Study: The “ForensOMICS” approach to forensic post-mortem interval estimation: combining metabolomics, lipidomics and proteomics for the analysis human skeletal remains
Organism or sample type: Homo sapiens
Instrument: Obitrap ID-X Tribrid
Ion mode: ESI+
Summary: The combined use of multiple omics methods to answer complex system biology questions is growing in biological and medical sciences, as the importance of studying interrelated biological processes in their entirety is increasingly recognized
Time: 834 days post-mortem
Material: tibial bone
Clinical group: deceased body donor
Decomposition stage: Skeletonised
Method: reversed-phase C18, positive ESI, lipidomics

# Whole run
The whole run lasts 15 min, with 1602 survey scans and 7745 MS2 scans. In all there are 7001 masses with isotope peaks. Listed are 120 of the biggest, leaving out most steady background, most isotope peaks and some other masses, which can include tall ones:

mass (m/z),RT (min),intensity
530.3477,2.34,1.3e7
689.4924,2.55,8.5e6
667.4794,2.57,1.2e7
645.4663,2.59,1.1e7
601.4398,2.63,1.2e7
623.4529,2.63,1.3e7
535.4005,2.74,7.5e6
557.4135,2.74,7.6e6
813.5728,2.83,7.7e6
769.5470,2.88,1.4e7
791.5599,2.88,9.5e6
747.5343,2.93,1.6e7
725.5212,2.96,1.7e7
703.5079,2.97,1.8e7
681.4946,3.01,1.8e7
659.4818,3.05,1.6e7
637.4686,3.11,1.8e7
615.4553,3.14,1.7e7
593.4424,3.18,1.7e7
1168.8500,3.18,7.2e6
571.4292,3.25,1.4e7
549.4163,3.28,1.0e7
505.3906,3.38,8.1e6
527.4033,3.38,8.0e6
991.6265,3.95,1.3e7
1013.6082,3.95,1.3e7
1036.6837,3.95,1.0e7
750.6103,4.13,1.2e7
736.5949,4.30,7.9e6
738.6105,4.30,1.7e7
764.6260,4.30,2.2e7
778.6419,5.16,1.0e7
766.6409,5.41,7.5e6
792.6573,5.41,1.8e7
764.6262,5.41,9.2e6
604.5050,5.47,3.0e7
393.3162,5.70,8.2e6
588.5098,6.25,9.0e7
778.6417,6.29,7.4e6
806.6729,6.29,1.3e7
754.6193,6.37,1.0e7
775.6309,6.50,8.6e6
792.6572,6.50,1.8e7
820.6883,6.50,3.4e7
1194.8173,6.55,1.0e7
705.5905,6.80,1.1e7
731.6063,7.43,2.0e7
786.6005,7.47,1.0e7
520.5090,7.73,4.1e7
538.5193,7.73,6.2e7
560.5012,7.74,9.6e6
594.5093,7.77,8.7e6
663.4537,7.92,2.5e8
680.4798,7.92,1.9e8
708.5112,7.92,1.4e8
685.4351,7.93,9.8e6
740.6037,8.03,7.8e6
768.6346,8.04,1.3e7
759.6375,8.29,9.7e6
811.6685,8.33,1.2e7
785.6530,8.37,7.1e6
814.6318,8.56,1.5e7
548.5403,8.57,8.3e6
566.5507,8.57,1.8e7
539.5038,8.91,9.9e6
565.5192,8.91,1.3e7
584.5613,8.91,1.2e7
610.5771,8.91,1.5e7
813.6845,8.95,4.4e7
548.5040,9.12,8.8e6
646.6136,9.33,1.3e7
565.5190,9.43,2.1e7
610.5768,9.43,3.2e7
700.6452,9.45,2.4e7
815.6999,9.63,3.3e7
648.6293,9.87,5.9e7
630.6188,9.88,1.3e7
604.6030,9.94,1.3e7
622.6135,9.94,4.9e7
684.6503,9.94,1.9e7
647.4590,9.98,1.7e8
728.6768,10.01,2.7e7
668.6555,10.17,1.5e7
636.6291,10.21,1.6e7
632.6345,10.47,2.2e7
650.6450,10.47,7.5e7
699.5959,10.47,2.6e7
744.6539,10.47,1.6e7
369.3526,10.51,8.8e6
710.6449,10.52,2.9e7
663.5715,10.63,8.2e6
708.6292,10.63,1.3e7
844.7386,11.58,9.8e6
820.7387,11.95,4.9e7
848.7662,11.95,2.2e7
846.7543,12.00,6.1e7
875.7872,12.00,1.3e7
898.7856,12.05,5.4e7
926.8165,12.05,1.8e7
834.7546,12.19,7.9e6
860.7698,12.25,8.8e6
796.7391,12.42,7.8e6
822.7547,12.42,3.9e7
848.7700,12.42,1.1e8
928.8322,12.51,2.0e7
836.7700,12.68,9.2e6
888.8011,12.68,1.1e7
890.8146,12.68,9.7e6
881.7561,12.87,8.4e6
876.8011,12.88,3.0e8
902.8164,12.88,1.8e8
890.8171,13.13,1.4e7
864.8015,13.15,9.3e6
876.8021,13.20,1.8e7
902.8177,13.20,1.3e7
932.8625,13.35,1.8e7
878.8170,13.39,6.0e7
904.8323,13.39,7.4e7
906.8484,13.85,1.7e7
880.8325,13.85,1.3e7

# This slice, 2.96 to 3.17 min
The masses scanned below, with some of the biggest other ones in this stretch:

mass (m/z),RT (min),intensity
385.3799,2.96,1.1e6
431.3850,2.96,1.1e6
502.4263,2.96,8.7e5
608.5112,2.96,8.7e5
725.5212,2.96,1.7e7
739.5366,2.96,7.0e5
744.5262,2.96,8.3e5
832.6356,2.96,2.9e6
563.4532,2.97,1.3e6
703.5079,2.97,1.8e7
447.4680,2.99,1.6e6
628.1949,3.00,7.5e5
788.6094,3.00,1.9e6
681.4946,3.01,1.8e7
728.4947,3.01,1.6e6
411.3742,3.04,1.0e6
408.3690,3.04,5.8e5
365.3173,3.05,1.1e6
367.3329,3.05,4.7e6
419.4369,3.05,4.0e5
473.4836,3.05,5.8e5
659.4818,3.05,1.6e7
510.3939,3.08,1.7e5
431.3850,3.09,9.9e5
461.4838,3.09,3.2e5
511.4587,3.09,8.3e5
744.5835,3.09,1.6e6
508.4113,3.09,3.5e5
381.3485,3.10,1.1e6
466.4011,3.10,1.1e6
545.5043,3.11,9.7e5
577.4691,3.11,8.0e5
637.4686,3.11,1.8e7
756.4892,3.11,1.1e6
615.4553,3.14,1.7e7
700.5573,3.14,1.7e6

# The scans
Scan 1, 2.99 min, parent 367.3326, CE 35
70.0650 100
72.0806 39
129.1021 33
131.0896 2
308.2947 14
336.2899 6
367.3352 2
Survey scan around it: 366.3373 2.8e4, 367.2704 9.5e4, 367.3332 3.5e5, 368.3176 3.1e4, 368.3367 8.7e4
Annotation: Composition C22H43N2O2+; not identified further. Confidence 0.95.
Peak assignments:
  367.3352 C22H43N2O2+ (precursor)
  336.2899 C21H38NO2+
  308.2947 C20H38NO+
  129.1021 C6H13N2O+
  72.0806 C4H10N+
  70.0650 C4H8N+

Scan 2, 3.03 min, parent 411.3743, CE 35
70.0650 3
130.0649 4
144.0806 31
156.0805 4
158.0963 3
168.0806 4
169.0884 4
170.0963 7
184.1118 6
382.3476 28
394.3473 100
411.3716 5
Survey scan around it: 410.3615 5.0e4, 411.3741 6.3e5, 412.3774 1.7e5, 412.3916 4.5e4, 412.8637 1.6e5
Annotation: Likely formula C28H46N2 ([M+H]+, ion C28H47N2+). Confidence 0.94. Class: Indoles and derivatives.
Peak assignments:
  411.3716 C28H47N2+ (precursor)
  394.3473 C28H44N+
  382.3476 C27H44N+
  184.1118 C13H14N+
  170.0963 C12H12N+
  144.0806 C10H10N+
Ranked candidates for C28H46N2 [M+H]+:
  45% 1-heptadecyl-2,3,4,9-tetrahydro-1H-pyrido[3,4-b]indole, CCCCCCCCCCCCCCCCCC1NCCc2c1[nH]c1ccccc21
  3% CCCCCCCCCCCCCCCCC1(C)NCCc2c1[nH]c1ccccc21 (in silico)
  52% none of these

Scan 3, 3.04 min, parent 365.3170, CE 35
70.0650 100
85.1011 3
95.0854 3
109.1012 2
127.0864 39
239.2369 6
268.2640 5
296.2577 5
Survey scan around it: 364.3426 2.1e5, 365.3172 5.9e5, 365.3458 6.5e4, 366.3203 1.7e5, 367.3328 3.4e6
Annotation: Tentative formulas, best first: C22H41N2O2+ 0.81. If right, neutral C22H40N2O2, [M+H]+. If C22H41N2O2+: peaks explained: 296.2577 C18H34NO2+, 268.2640 C17H34NO+, 239.2369 C16H31O+, 127.0864 C6H11N2O+, 70.0650 C4H8N+.

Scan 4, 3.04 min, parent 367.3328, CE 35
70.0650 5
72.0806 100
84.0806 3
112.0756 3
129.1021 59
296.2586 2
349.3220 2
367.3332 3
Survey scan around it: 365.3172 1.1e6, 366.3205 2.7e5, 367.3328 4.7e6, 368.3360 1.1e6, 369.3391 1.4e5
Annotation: Best ion formula, uncertain: C22H43N2O2+. Confidence 0.73.
Peak assignments:
  367.3332 C22H43N2O2+ (precursor)
  129.1021 C6H13N2O+
  72.0806 C4H10N+
  70.0650 C4H8N+

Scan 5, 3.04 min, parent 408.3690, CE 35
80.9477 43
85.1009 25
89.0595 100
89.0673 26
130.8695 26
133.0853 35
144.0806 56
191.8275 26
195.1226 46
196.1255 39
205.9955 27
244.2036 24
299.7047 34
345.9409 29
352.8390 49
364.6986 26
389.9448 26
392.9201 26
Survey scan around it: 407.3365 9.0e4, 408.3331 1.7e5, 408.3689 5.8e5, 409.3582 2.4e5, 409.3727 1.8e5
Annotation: Composition C22H50NO5+; not identified further. A better scan would help confirm this. Some main peaks are unassigned, so the spectrum may be mixed.

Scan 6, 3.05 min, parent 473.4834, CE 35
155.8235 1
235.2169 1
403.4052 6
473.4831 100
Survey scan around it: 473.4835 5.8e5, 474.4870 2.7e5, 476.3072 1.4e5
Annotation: Best ion formula, uncertain: C32H61N2+. Confidence 0.76. Class: Organonitrogen compounds.
Peak assignments:
  473.4831 C32H61N2+ (precursor)
  403.4052 C27H51N2+
  235.2169 C15H27N2+

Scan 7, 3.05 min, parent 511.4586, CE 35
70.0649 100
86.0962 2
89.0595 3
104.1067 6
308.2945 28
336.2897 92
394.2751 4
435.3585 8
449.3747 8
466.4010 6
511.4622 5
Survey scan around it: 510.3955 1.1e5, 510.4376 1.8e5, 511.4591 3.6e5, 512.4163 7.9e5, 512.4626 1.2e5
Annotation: Tentative formulas, best first: C29H59N4O3+ 0.50. If right, neutral C29H58N4O3, [M+H]+. If C29H59N4O3+: peaks explained: 466.4010 C27H52N3O3+, 336.2897 C21H38NO2+, 308.2945 C20H38NO+, 104.1067 C5H14NO+, 70.0649 C4H8N+.

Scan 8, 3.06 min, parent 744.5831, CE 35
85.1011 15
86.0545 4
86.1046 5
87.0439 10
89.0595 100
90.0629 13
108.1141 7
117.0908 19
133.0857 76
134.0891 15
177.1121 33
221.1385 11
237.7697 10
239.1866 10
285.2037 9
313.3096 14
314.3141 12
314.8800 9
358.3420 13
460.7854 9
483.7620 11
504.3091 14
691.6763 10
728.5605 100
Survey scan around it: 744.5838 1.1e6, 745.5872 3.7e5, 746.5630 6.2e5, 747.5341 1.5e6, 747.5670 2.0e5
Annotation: [M+NH4]+ of C38H78O12; a weak lead is CCCCCCCCCCCCCCCCOCCOCCOCCOCCOCCOCCOCCOCCOCCOCCOCCO or something close to it. Confidence 0.52. Class: Organooxygen compounds.
Peak assignments:
  313.3096 C20H41O2+
  221.1385 C10H21O5+
  177.1121 C8H17O4+
  117.0908 C6H13O2+
  89.0595 C4H9O2+
  87.0439 C4H7O2+
  85.1011 C6H13+
Ranked candidates for C38H78O12 [M+NH4]+:
  30% CCCCCCCCCCCCCCCCOCCOCCOCCOCCOCCOCCOCCOCCOCCOCCOCCO
  70% none of these

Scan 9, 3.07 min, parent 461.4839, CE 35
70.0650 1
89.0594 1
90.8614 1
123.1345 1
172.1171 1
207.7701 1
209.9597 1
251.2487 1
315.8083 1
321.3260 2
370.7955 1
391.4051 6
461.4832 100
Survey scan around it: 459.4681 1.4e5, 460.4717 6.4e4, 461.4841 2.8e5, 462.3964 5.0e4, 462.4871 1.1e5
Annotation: Best ion formula, uncertain: C31H61N2+. Confidence 0.62.
Peak assignments:
  461.4832 C31H61N2+ (precursor)
  391.4051 C26H51N2+
  321.3260 C21H41N2+
  251.2487 C16H31N2+
  70.0650 C4H8N+
Ranked candidates for C31H61N2 [M]+:
  10% 1-decyl-3-pentyl-2-tridecylimidazol-3-ium, CCCCCCCCCCCCCc1n(CCCCCCCCCC)cc[n+]1CCCCC
  3% 2-octyl-1-pentadecyl-3-pentylimidazol-3-ium, CCCCCCCCCCCCCCCn1cc[n+](CCCCC)c1CCCCCCCC
  87% none of these

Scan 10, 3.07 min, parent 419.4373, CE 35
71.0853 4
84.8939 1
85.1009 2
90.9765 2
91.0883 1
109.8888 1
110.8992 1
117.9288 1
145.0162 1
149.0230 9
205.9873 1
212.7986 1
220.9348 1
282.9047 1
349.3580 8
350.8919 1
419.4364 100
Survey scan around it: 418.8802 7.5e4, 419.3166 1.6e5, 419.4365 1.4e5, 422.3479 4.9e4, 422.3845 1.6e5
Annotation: Fragments with one fitting formula: 85.1009 C6H13+, 71.0853 C5H11+. The spectrum may be mixed.

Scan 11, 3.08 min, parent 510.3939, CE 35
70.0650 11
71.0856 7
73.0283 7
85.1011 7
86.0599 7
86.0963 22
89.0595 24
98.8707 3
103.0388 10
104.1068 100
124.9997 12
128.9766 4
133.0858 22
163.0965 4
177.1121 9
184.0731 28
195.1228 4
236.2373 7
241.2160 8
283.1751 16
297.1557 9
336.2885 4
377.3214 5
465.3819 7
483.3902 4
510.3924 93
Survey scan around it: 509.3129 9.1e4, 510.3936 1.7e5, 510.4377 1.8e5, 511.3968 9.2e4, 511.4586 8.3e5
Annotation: Likely formula C26H56NO6P ([M+H]+, ion C26H57NO6P+). Confidence 0.90. Class: Glycerophospholipids. The spectrum may be mixed.
Peak assignments:
  510.3924 C26H57NO6P+ (precursor)
  241.2160 C15H29O2+
  236.2373 C16H30N+
  184.0731 C5H15NO4P+
  124.9997 C2H6O4P+
  104.1068 C5H14NO+
  103.0388 C4H7O3+
  86.0963 C5H12N+
  86.0599 C4H8NO+
  85.1011 C6H13+
  73.0283 C3H5O2+
  71.0856 C5H11+
  70.0650 C4H8N+

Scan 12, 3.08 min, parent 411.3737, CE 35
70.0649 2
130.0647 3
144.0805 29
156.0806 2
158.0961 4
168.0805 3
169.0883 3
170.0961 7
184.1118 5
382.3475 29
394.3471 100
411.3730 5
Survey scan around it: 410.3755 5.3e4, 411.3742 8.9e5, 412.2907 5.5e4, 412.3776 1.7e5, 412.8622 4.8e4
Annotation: Likely formula C28H46N2 ([M+H]+, ion C28H47N2+). Confidence 0.94. Class: Indoles and derivatives.
Peak assignments:
  411.3730 C28H47N2+ (precursor)
  394.3471 C28H44N+
  382.3475 C27H44N+
  184.1118 C13H14N+
  170.0961 C12H12N+
  144.0805 C10H10N+
Ranked candidates for C28H46N2 [M+H]+:
  45% 1-heptadecyl-2,3,4,9-tetrahydro-1H-pyrido[3,4-b]indole, CCCCCCCCCCCCCCCCCC1NCCc2c1[nH]c1ccccc21
  3% CCCCCCCCCCCCCCCCC1(C)NCCc2c1[nH]c1ccccc21 (in silico)
  52% none of these

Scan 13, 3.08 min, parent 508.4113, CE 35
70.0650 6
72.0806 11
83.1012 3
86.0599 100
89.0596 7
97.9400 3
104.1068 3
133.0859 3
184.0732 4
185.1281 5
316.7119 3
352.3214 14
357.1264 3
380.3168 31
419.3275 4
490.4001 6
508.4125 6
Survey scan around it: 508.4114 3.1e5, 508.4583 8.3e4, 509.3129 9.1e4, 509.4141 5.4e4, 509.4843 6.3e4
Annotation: Ion C29H54N3O4+; neutral C29H53N3O4, RDBE 5; structure open.
Peak assignments:
  508.4125 C29H54N3O4+ (precursor)
  490.4001 C29H52N3O3+
  419.3275 C25H43N2O3+
  380.3168 C23H42NO3+
  352.3214 C22H42NO2+
  185.1281 C9H17N2O2+
  86.0599 C4H8NO+
  72.0806 C4H10N+
  70.0650 C4H8N+

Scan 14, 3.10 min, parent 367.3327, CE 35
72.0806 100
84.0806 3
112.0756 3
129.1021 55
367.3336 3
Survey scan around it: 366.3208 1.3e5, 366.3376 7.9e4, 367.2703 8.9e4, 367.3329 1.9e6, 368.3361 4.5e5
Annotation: Likely formula C22H42N2O2 ([M+H]+, ion C22H43N2O2+). Confidence 0.73.
Peak assignments:
  367.3336 C22H43N2O2+ (precursor)
  129.1021 C6H13N2O+
  72.0806 C4H10N+
Ranked candidates for C22H42N2O2 [M+H]+:
  14% CCCCCCCCCCCCCCCC(=O)NCC(=O)N1CCCC1 (in silico)
  86% none of these

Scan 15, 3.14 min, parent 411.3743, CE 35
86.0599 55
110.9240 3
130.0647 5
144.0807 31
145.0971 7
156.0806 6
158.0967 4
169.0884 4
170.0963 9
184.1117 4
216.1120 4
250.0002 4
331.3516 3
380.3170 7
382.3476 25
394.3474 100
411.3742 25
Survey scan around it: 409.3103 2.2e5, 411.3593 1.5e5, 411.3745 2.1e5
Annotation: Likely formula C28H46N2 ([M+H]+, ion C28H47N2+). Confidence 0.91. Class: Indoles and derivatives.
Peak assignments:
  411.3742 C28H47N2+ (precursor)
  394.3474 C28H44N+
  382.3476 C27H44N+
  184.1117 C13H14N+
  170.0963 C12H12N+
  156.0806 C11H10N+
  144.0807 C10H10N+
  130.0647 C9H8N+
Ranked candidates for C28H46N2 [M+H]+:
  45% 1-heptadecyl-2,3,4,9-tetrahydro-1H-pyrido[3,4-b]indole, CCCCCCCCCCCCCCCCCC1NCCc2c1[nH]c1ccccc21
  3% CCCCCCCCCCCCCCCCC1(C)NCCc2c1[nH]c1ccccc21 (in silico)
  52% none of these

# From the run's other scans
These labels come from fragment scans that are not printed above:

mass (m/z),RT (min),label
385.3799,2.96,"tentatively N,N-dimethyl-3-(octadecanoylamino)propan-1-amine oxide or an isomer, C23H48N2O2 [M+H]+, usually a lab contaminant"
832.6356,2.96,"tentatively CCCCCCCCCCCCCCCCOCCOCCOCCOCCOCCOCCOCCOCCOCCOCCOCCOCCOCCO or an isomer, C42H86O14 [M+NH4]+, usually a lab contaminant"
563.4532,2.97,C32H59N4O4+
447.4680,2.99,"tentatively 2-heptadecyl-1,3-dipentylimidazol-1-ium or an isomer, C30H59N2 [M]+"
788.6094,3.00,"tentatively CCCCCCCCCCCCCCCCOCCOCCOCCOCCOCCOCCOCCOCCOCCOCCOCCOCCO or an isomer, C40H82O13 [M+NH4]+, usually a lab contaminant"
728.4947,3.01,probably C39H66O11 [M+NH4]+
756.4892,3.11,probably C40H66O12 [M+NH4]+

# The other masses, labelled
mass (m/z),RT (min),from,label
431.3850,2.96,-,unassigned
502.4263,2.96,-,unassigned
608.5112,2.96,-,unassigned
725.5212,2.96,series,"probably a PEG-type polymer or detergent, one of a series with steps of C2H4O"
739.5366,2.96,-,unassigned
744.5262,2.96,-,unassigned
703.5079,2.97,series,"probably a PEG-type polymer or detergent, one of a series with steps of C2H4O"
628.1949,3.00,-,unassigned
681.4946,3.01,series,"probably a PEG-type polymer or detergent, one of a series with steps of C2H4O"
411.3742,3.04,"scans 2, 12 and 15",probably C28H46N2 [M+H]+
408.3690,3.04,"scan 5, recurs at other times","probably C22H50NO5+ (the spectrum may be mixed) (perhaps background, or a peak's tail)"
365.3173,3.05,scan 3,unassigned
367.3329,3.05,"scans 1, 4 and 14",probably C22H42N2O2 [M+H]+
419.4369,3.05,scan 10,unassigned
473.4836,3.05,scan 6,tentatively C32H61N2+
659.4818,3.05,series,"probably a PEG-type polymer or detergent, one of a series with steps of C2H4O"
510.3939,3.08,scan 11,probably C26H56NO6P [M+H]+ (the spectrum may be mixed)
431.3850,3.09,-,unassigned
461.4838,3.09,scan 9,tentatively C31H61N2+
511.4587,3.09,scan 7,unassigned
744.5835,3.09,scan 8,"tentatively CCCCCCCCCCCCCCCCOCCOCCOCCOCCOCCOCCOCCOCCOCCOCCOCCO or an isomer, C38H78O12 [M+NH4]+, usually a lab contaminant"
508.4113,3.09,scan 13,C29H54N3O4+
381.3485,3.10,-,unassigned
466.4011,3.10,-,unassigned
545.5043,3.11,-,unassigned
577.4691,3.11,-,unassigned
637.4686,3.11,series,"probably a PEG-type polymer or detergent, one of a series with steps of C2H4O"
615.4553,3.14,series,"probably a PEG-type polymer or detergent, one of a series with steps of C2H4O"
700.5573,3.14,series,"probably a PEG-type polymer or detergent, one of a series with steps of C2H4O"